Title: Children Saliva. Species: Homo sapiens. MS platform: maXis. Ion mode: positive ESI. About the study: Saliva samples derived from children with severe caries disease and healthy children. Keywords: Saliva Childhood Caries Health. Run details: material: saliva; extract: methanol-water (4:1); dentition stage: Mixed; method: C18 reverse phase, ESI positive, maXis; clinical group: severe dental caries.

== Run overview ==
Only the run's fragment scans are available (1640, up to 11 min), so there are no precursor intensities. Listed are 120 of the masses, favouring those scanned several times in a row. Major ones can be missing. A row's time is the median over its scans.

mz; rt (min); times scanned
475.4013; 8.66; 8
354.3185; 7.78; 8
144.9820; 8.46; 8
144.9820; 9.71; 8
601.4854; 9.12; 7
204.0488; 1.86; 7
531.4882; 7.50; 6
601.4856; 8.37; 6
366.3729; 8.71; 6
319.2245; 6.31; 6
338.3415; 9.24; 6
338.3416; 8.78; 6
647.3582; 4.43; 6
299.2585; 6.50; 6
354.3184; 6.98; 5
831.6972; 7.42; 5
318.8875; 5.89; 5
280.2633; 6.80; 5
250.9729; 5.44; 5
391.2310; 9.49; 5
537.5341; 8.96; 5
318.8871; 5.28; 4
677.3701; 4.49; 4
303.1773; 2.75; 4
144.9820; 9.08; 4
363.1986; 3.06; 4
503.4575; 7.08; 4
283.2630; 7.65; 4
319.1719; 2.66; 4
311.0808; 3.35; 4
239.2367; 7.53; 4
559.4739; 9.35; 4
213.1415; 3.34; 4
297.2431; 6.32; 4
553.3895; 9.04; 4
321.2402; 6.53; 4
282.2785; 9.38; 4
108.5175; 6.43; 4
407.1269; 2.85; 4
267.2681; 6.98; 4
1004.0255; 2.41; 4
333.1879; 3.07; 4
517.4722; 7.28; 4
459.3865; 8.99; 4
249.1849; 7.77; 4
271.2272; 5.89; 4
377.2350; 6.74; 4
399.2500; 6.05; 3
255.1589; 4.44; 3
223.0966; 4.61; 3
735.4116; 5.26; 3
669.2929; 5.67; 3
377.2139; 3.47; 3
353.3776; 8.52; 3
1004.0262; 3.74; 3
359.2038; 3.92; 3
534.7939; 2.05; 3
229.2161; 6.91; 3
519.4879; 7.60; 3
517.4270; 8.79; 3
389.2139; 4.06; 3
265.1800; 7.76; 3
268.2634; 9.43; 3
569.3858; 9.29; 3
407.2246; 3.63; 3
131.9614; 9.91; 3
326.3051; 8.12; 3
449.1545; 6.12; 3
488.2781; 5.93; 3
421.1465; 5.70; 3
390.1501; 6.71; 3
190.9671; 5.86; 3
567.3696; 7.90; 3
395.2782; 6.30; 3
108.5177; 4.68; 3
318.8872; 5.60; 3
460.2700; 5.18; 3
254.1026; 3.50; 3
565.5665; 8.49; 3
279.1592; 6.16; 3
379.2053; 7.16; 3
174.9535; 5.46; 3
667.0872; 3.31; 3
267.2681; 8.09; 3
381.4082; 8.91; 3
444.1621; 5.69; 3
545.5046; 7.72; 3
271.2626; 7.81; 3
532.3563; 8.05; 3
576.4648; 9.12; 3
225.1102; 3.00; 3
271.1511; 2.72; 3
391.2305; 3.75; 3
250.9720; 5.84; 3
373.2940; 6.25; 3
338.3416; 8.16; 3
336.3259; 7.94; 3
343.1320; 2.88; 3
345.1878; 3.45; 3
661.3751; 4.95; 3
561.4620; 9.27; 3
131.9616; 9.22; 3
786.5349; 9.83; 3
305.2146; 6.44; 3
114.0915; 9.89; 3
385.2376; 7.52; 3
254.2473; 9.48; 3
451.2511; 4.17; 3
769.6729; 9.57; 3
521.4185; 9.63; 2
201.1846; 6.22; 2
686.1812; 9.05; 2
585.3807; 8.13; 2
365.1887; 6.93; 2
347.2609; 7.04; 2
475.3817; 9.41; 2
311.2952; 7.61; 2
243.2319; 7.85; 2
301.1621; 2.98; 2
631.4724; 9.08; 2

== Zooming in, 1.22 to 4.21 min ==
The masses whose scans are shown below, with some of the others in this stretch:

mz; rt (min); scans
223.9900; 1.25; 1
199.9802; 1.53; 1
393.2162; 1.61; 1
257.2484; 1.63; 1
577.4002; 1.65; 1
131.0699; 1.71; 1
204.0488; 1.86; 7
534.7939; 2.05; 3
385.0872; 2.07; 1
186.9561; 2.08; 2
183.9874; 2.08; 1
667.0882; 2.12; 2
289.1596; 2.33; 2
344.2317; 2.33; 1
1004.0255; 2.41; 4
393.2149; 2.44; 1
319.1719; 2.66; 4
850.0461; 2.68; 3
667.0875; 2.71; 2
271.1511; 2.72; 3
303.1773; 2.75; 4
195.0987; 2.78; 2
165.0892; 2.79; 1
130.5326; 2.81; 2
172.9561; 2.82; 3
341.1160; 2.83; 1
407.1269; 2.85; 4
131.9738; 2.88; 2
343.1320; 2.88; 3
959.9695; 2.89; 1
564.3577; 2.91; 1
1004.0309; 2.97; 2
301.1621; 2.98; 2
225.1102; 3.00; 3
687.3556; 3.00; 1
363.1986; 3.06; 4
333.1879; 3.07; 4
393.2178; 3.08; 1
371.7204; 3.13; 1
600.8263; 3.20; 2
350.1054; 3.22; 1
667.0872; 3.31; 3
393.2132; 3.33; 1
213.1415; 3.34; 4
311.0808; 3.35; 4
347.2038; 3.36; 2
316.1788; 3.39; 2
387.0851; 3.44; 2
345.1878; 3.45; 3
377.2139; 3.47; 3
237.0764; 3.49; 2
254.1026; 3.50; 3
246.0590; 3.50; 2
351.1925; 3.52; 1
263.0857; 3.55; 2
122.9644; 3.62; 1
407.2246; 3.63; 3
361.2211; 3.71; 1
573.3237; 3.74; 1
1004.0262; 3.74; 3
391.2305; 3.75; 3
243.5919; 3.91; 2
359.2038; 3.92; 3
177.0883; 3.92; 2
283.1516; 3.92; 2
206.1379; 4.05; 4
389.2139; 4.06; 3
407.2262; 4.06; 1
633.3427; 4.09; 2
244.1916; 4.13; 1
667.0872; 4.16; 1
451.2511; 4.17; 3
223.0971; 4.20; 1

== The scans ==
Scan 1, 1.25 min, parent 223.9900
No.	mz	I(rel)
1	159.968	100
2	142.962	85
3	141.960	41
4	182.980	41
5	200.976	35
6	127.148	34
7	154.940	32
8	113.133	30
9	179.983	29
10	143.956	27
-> Not annotated.

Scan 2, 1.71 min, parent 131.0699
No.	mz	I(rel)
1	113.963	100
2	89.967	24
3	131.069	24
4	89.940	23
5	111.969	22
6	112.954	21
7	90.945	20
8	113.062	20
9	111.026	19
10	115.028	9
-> Best ion formula, uncertain: C6H11O3+. Some main peaks are unassigned, so the spectrum may be mixed.

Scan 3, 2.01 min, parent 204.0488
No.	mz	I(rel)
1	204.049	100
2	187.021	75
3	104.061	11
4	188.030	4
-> The ion is C8H11FNO2S+. Confidence 0.96. Class: Benzene and substituted derivatives.
Assigned peaks:
- 204.049 precursor
- 187.021 C8H8FO2S+ (NH3 lost)
- 104.061 C8H8+•

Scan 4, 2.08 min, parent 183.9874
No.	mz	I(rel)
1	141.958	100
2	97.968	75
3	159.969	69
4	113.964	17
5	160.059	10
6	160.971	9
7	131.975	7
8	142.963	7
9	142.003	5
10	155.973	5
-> Reads as inorganic or metal-containing ion. Confidence 0.80.

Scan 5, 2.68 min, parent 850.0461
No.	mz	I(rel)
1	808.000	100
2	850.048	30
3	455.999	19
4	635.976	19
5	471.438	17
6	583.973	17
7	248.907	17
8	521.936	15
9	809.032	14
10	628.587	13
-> Losses from the precursor: C3H6 to 808.000.

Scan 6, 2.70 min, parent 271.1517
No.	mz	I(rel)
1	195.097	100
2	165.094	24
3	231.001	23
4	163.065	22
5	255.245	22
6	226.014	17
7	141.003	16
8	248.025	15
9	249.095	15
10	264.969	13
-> Best ion formula, uncertain: C10H19N6O3+. Possibly formed in the source. Some main peaks are unassigned, so the spectrum may be mixed.

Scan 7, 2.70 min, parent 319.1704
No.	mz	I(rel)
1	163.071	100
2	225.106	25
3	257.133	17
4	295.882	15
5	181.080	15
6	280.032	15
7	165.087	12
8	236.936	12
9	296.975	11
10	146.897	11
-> Likely formula C11H22N6O5 ([M+H]+, ion C11H23N6O5+). A better scan would help confirm this. Confidence 0.72.
Structure candidates for C11H22N6O5 [M+H]+, most likely first:
- COCN(CO)c1nc(NCO)nc(N(COC)COC)n1, p=0.15
- COCNc1nc(N(CO)COC)nc(N(CO)COC)n1, p=0.08
- COCN(CO)c1nc(N(C)CO)nc(N(COC)OC)n1, p=0.03
- other, p=0.74

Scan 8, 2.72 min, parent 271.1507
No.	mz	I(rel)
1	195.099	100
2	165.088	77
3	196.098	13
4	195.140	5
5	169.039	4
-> Best ion formula, uncertain: C10H19N6O3+. This ion alone may not settle the call. Confidence 0.72.
Assigned peaks:
- 195.099 C7H11N6O+ (C3H8O2 lost)
- 165.088 C6H9N6+ (C4H10O3 lost)

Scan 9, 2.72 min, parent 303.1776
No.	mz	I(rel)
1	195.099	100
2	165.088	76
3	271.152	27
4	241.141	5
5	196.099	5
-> The ion is C11H23N6O4+. Confidence 0.90.
Assigned peaks:
- 271.152 C10H19N6O3+ (CH4O lost)
- 241.141 C9H17N6O2+ (C2H6O2 lost)
- 195.099 C9H13N3O2+•

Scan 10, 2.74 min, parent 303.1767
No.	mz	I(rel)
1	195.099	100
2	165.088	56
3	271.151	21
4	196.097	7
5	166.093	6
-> The ion is C11H23N6O4+. Confidence 0.90.
Assigned peaks:
- 271.151 C10H19N6O3+ (CH4O lost)
- 195.099 C9H13N3O2+•

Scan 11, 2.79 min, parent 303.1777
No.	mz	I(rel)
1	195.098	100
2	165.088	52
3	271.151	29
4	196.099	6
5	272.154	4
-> The ion is C11H23N6O4+. Some main peaks are unassigned, so the spectrum may be mixed.

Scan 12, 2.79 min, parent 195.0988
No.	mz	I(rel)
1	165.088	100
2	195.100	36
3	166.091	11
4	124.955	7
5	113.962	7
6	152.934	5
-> Best ion formula, uncertain: C9H16NaO3+. Confidence 0.64.
Assigned peaks:
- 195.100 precursor
- 165.088 C8H14NaO2+ (CH2O lost)

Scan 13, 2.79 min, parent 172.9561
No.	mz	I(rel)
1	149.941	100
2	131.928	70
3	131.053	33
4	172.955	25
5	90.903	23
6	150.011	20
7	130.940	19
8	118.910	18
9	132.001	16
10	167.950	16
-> Reads as inorganic or metal-containing ion. Confidence 0.80.

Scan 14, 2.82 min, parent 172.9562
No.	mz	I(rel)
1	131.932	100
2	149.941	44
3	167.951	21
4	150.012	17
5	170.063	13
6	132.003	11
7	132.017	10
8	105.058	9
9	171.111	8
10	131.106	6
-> Reads as inorganic or metal-containing ion. Confidence 0.80.

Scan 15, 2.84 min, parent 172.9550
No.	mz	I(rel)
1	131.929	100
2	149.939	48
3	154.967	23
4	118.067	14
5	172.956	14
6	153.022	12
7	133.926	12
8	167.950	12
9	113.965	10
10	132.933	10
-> Reads as inorganic or metal-containing ion. Confidence 0.80.

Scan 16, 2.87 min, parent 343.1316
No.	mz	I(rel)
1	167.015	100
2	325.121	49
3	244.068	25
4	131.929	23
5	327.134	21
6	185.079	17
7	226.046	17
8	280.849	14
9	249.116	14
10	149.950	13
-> Ranked ion formulas (unconfirmed): C15H23N2O5S+, score 0.10. Losses from the precursor: H2O to 325.121.

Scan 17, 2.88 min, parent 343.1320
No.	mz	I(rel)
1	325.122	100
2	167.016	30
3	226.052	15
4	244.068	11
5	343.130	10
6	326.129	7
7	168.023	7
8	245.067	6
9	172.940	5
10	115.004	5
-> Ranked ion formulas (unconfirmed): C15H23N2O5S+, score 0.21. Losses from the precursor: H2O to 325.122.

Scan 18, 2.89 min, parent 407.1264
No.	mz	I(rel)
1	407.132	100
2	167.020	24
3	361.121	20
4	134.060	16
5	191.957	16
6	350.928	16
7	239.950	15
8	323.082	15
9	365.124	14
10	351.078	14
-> Ranked ion formulas (unconfirmed): C19H23N2O6S+, score 0.28. Losses from the precursor: CH2O2 to 361.121.

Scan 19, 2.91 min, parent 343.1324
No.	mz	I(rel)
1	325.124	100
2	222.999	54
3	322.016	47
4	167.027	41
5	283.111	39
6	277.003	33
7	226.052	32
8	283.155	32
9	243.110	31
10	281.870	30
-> Losses from the precursor: C2H4O2 to 283.111.

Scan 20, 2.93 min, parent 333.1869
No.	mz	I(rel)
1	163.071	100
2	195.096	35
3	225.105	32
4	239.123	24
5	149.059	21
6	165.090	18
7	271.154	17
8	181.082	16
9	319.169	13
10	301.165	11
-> [M+H]+ of C12H24N6O5; a weak lead is COCN(COC)c1nc(NCO)nc(N(COC)COC)n1 or something close to it. A better scan would help confirm this. Confidence 0.51.
Assigned peaks:
- 163.071 C5H11N2O4+ (C7H14N4O lost)
Structure candidates for C12H24N6O5 [M+H]+, most likely first:
- COCN(COC)c1nc(NCO)nc(N(COC)COC)n1, p=0.19
- COCNc1nc(N(CO)COC)nc(N(COC)COC)n1, p=0.12
- COCN(C)c1nc(N(CO)COC)nc(N(CO)COC)n1, p=0.04
- other, p=0.65

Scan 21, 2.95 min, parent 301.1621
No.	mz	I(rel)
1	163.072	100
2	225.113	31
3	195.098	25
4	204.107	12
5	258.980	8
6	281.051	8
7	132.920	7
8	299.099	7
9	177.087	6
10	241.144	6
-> Likely formula C11H20N6O4 ([M+H]+, ion C11H21N6O4+). A better scan would help confirm this. Confidence 0.74.
Assigned peaks:
- 195.098 C7H11N6O+ (C4H10O3 lost)
- 177.087 C6H13N2O4+ (C5H8N4 lost)
Structure candidates for C11H20N6O4 [M+H]+, most likely first:
- COCNc1nc(NC(C)=O)nc(N(COC)COC)n1, p=0.07
- COCNc1nc(N(C)COC)nc(N(C=O)COC)n1, p=0.05
- other, p=0.88

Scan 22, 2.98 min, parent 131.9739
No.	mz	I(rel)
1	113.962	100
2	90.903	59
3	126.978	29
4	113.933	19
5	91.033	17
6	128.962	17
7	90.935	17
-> Best ion formula, uncertain: CH5NNaOP2+. A better scan would help confirm this.

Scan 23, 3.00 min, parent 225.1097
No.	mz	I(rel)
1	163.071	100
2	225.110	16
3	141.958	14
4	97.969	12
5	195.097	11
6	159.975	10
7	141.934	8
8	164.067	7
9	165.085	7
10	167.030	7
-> The ion is C10H18NaO4+. A better scan would help confirm this. Some main peaks are unassigned, so the spectrum may be mixed.

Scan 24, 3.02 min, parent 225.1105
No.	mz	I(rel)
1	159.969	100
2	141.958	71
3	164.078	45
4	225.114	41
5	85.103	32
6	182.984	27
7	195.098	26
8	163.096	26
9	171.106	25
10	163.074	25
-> Best ion formula, uncertain: C10H18NaO4+. A better scan would help confirm this. Some main peaks are unassigned, so the spectrum may be mixed.

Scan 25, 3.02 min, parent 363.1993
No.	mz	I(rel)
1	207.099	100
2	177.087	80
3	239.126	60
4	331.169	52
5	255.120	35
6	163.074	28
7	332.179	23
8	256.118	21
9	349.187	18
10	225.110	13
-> Likely formula C13H26N6O6 ([M+H]+, ion C13H27N6O6+). Confidence 0.79.
Assigned peaks:
- 332.179 C12H24N6O5+•
- 255.120 C11H17N3O4+•
- 239.126 C11H17N3O3+•
- 207.099 C10H13N3O2+•
- 163.074 C8H9N3O+•
Structure candidates for C13H26N6O6 [M+H]+, most likely first:
- COCN(COC)c1nc(N(CO)CO)nc(N(COC)COC)n1, p=0.38
- COCN(CO)c1nc(N(CO)COC)nc(N(COC)COC)n1, p=0.16
- COCN(CO)c1nc(N(COC)COC)nc(N(CO)C(C)O)n1, p=0.12
- other, p=0.34

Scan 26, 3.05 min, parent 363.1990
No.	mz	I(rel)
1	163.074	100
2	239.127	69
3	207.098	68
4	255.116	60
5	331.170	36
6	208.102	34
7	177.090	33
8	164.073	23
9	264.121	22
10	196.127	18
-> Likely formula C13H26N6O6 ([M+H]+, ion C13H27N6O6+). Confidence 0.90. Class: Organonitrogen compounds. A better scan would help confirm this.
Assigned peaks:
- 331.170 C12H23N6O5+ (CH4O lost)
- 264.121 C12H16N4O3+•
- 239.127 C11H17N3O3+•
- 207.098 C7H15N2O5+ (C6H12N4O lost)
- 163.074 C8H9N3O+•
Structure candidates for C13H26N6O6 [M+H]+, most likely first:
- COCN(CO)c1nc(N(CO)COC)nc(N(COC)COC)n1, p=0.42
- COCN(COC)c1nc(N(CO)CO)nc(N(COC)COC)n1, p=0.08
- COCN(CO)c1nc(N(COC)COC)nc(N(CO)C(C)O)n1, p=0.03
- other, p=0.47

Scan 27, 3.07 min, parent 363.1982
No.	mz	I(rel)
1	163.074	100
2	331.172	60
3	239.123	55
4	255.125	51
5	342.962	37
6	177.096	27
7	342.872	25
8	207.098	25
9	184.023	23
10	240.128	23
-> The ion is C13H27N6O6+. A better scan would help confirm this.

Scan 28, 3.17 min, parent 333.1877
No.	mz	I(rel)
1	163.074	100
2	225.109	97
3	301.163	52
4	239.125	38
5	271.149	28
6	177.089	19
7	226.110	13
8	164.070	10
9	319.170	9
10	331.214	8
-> Likely formula C12H24N6O5 ([M+H]+, ion C12H25N6O5+). Confidence 0.92.
Assigned peaks:
- 319.170 C11H23N6O5+ (CH2 lost)
- 301.163 C11H21N6O4+ (CH4O lost)
- 239.125 C9H15N6O2+
- 177.089 C9H11N3O+•
- 164.070 C9H10NO2+
Structure candidates for C12H24N6O5 [M+H]+, most likely first:
- COCN(COC)c1nc(NCO)nc(N(COC)COC)n1, p=0.47
- COCNc1nc(N(CO)COC)nc(N(COC)COC)n1, p=0.30
- other, p=0.23

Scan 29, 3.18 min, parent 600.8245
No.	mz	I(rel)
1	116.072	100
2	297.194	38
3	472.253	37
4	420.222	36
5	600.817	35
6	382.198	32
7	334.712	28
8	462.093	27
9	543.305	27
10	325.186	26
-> By mass alone: 116.072 C5H10NO2+.

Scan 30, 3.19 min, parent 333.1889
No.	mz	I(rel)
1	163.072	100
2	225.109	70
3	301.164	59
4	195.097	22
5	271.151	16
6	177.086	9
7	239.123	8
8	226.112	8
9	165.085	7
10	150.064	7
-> Likely formula C12H24N6O5 ([M+H]+, ion C12H25N6O5+). Confidence 0.93.
Assigned peaks:
- 271.151 C10H19N6O3+ (C2H6O2 lost)
- 225.109 C10H15N3O3+•
- 195.097 C6H15N2O5+ (C6H10N4 lost)
- 177.086 C6H13N2O4+ (C6H12N4O lost)
Structure candidates for C12H24N6O5 [M+H]+, most likely first:
- COCN(COC)c1nc(NCO)nc(N(COC)COC)n1, p=0.47
- COCNc1nc(N(CO)COC)nc(N(COC)COC)n1, p=0.30
- other, p=0.23

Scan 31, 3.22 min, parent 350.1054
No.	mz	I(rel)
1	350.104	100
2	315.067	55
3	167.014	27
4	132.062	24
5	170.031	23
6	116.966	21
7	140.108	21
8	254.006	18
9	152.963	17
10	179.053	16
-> Losses from the precursor: H2O + NH3 to 315.067.

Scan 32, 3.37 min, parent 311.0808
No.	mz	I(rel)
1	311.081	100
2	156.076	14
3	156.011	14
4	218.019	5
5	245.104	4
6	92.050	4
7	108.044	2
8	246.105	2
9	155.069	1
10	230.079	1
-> [M+H]+ of Sulfadimethoxine (C12H14N4O4S); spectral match. COc1cc(NS(=O)(=O)c2ccc(N)cc2)nc(OC)n1. Compound class: Benzenoids > Benzene and substituted derivatives.
Assigned peaks:
- 311.081 precursor
- 245.104 C12H13N4O2+ (H2O2S lost)
- 156.076 C6H10N3O2+ (piece *Nc1cc(OC)nc(OC)n1)
- 156.011 C6H6NO2S+ (piece *S(=O)(=O)c1ccc(N)cc1)
- 155.069 C8H11O3+ (C4H4N4OS lost)
- 108.044 C6H6NO+
- 92.050 C6H6N+ (piece *c1ccc(N)cc1)

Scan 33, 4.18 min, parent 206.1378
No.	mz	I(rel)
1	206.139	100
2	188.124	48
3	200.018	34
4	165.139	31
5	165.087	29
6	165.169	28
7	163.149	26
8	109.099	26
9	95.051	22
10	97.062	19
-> Best ion formula, uncertain: C9H20NO4+. A better scan would help confirm this. Some main peaks are unassigned, so the spectrum may be mixed.

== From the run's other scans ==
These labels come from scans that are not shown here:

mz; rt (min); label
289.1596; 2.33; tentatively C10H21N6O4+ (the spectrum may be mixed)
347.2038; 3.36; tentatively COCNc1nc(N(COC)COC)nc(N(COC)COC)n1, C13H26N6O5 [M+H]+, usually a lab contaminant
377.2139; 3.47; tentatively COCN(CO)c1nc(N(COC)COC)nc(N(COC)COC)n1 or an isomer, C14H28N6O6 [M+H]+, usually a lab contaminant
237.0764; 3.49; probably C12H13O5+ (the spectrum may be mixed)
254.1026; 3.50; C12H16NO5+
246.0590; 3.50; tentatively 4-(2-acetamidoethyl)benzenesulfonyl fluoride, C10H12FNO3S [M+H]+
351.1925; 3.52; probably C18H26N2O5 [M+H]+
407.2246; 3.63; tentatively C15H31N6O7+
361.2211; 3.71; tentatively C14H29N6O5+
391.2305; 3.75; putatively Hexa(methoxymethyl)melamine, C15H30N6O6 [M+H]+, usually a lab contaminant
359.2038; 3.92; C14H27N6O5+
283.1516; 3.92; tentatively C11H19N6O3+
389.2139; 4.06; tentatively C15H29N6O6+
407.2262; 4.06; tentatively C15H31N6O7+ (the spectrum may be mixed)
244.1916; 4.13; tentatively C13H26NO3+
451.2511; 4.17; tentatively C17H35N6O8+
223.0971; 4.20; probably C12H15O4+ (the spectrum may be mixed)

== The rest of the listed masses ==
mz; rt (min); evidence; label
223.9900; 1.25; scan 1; unknown
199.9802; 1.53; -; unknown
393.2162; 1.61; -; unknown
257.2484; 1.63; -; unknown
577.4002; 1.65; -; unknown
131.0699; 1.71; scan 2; tentatively C6H11O3+ (the spectrum may be mixed)
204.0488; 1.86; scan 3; C8H11FNO2S+
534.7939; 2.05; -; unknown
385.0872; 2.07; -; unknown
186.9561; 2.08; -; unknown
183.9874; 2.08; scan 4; probably an inorganic or metal-containing ion
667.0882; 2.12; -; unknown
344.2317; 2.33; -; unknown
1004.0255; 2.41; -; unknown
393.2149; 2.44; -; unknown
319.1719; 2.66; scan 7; probably C11H22N6O5 [M+H]+
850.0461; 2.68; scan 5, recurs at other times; unknown (perhaps background, or a peak's tail)
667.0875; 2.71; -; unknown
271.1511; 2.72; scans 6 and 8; tentatively C10H19N6O3+ (the spectrum may be mixed)
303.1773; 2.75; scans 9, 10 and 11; C11H23N6O4+
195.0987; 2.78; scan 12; tentatively C9H16NaO3+
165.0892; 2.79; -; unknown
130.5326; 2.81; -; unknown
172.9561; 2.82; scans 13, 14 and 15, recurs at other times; probably an inorganic or metal-containing ion (perhaps background, or a peak's tail)
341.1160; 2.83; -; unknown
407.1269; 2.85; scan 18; unknown
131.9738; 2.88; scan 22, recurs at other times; tentatively CH5NNaOP2+ (perhaps background, or a peak's tail)
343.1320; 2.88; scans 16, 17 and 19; unknown
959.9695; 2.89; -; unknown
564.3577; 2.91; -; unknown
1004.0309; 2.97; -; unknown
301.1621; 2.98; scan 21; probably C11H20N6O4 [M+H]+
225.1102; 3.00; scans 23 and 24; probably C10H18NaO4+ (the spectrum may be mixed)
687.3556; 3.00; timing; probably [2M+Na]+ of the molecule that gives 333.1879 (tentatively COCN(COC)c1nc(NCO)nc(N(COC)COC)n1 or an isomer), usually a lab contaminant
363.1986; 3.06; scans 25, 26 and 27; probably C13H26N6O6 [M+H]+
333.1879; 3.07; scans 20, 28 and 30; tentatively COCN(COC)c1nc(NCO)nc(N(COC)COC)n1 or an isomer, C12H24N6O5 [M+H]+, usually a lab contaminant
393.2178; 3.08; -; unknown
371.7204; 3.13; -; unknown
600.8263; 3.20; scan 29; unknown
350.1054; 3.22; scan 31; unknown
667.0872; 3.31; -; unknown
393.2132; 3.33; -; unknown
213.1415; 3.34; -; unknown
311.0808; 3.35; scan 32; putatively Sulfadimethoxine, C12H14N4O4S [M+H]+, often an added standard
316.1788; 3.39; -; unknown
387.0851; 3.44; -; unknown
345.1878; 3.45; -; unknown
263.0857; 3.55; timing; probably [M+NH4]+ of the molecule that gives 246.0590 (tentatively 4-(2-acetamidoethyl)benzenesulfonyl fluoride)
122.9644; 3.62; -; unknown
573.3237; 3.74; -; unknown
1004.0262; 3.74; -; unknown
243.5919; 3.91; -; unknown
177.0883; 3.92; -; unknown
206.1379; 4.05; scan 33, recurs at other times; tentatively C9H20NO4+ (the spectrum may be mixed) (perhaps background, or a peak's tail)
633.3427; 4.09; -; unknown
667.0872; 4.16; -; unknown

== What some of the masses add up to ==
- At 3.07 min, 2 masses probably come from one molecule, tentatively COCN(COC)c1nc(NCO)nc(N(COC)COC)n1 or an isomer (C12H24N6O5), usually a lab contaminant: 333.1879 [M+H]+ and 687.3556 [2M+Na]+.
- At 3.50 min, 2 masses probably come from one molecule, tentatively 4-(2-acetamidoethyl)benzenesulfonyl fluoride (C10H12FNO3S): 246.0590 [M+H]+ and 263.0857 [M+NH4]+.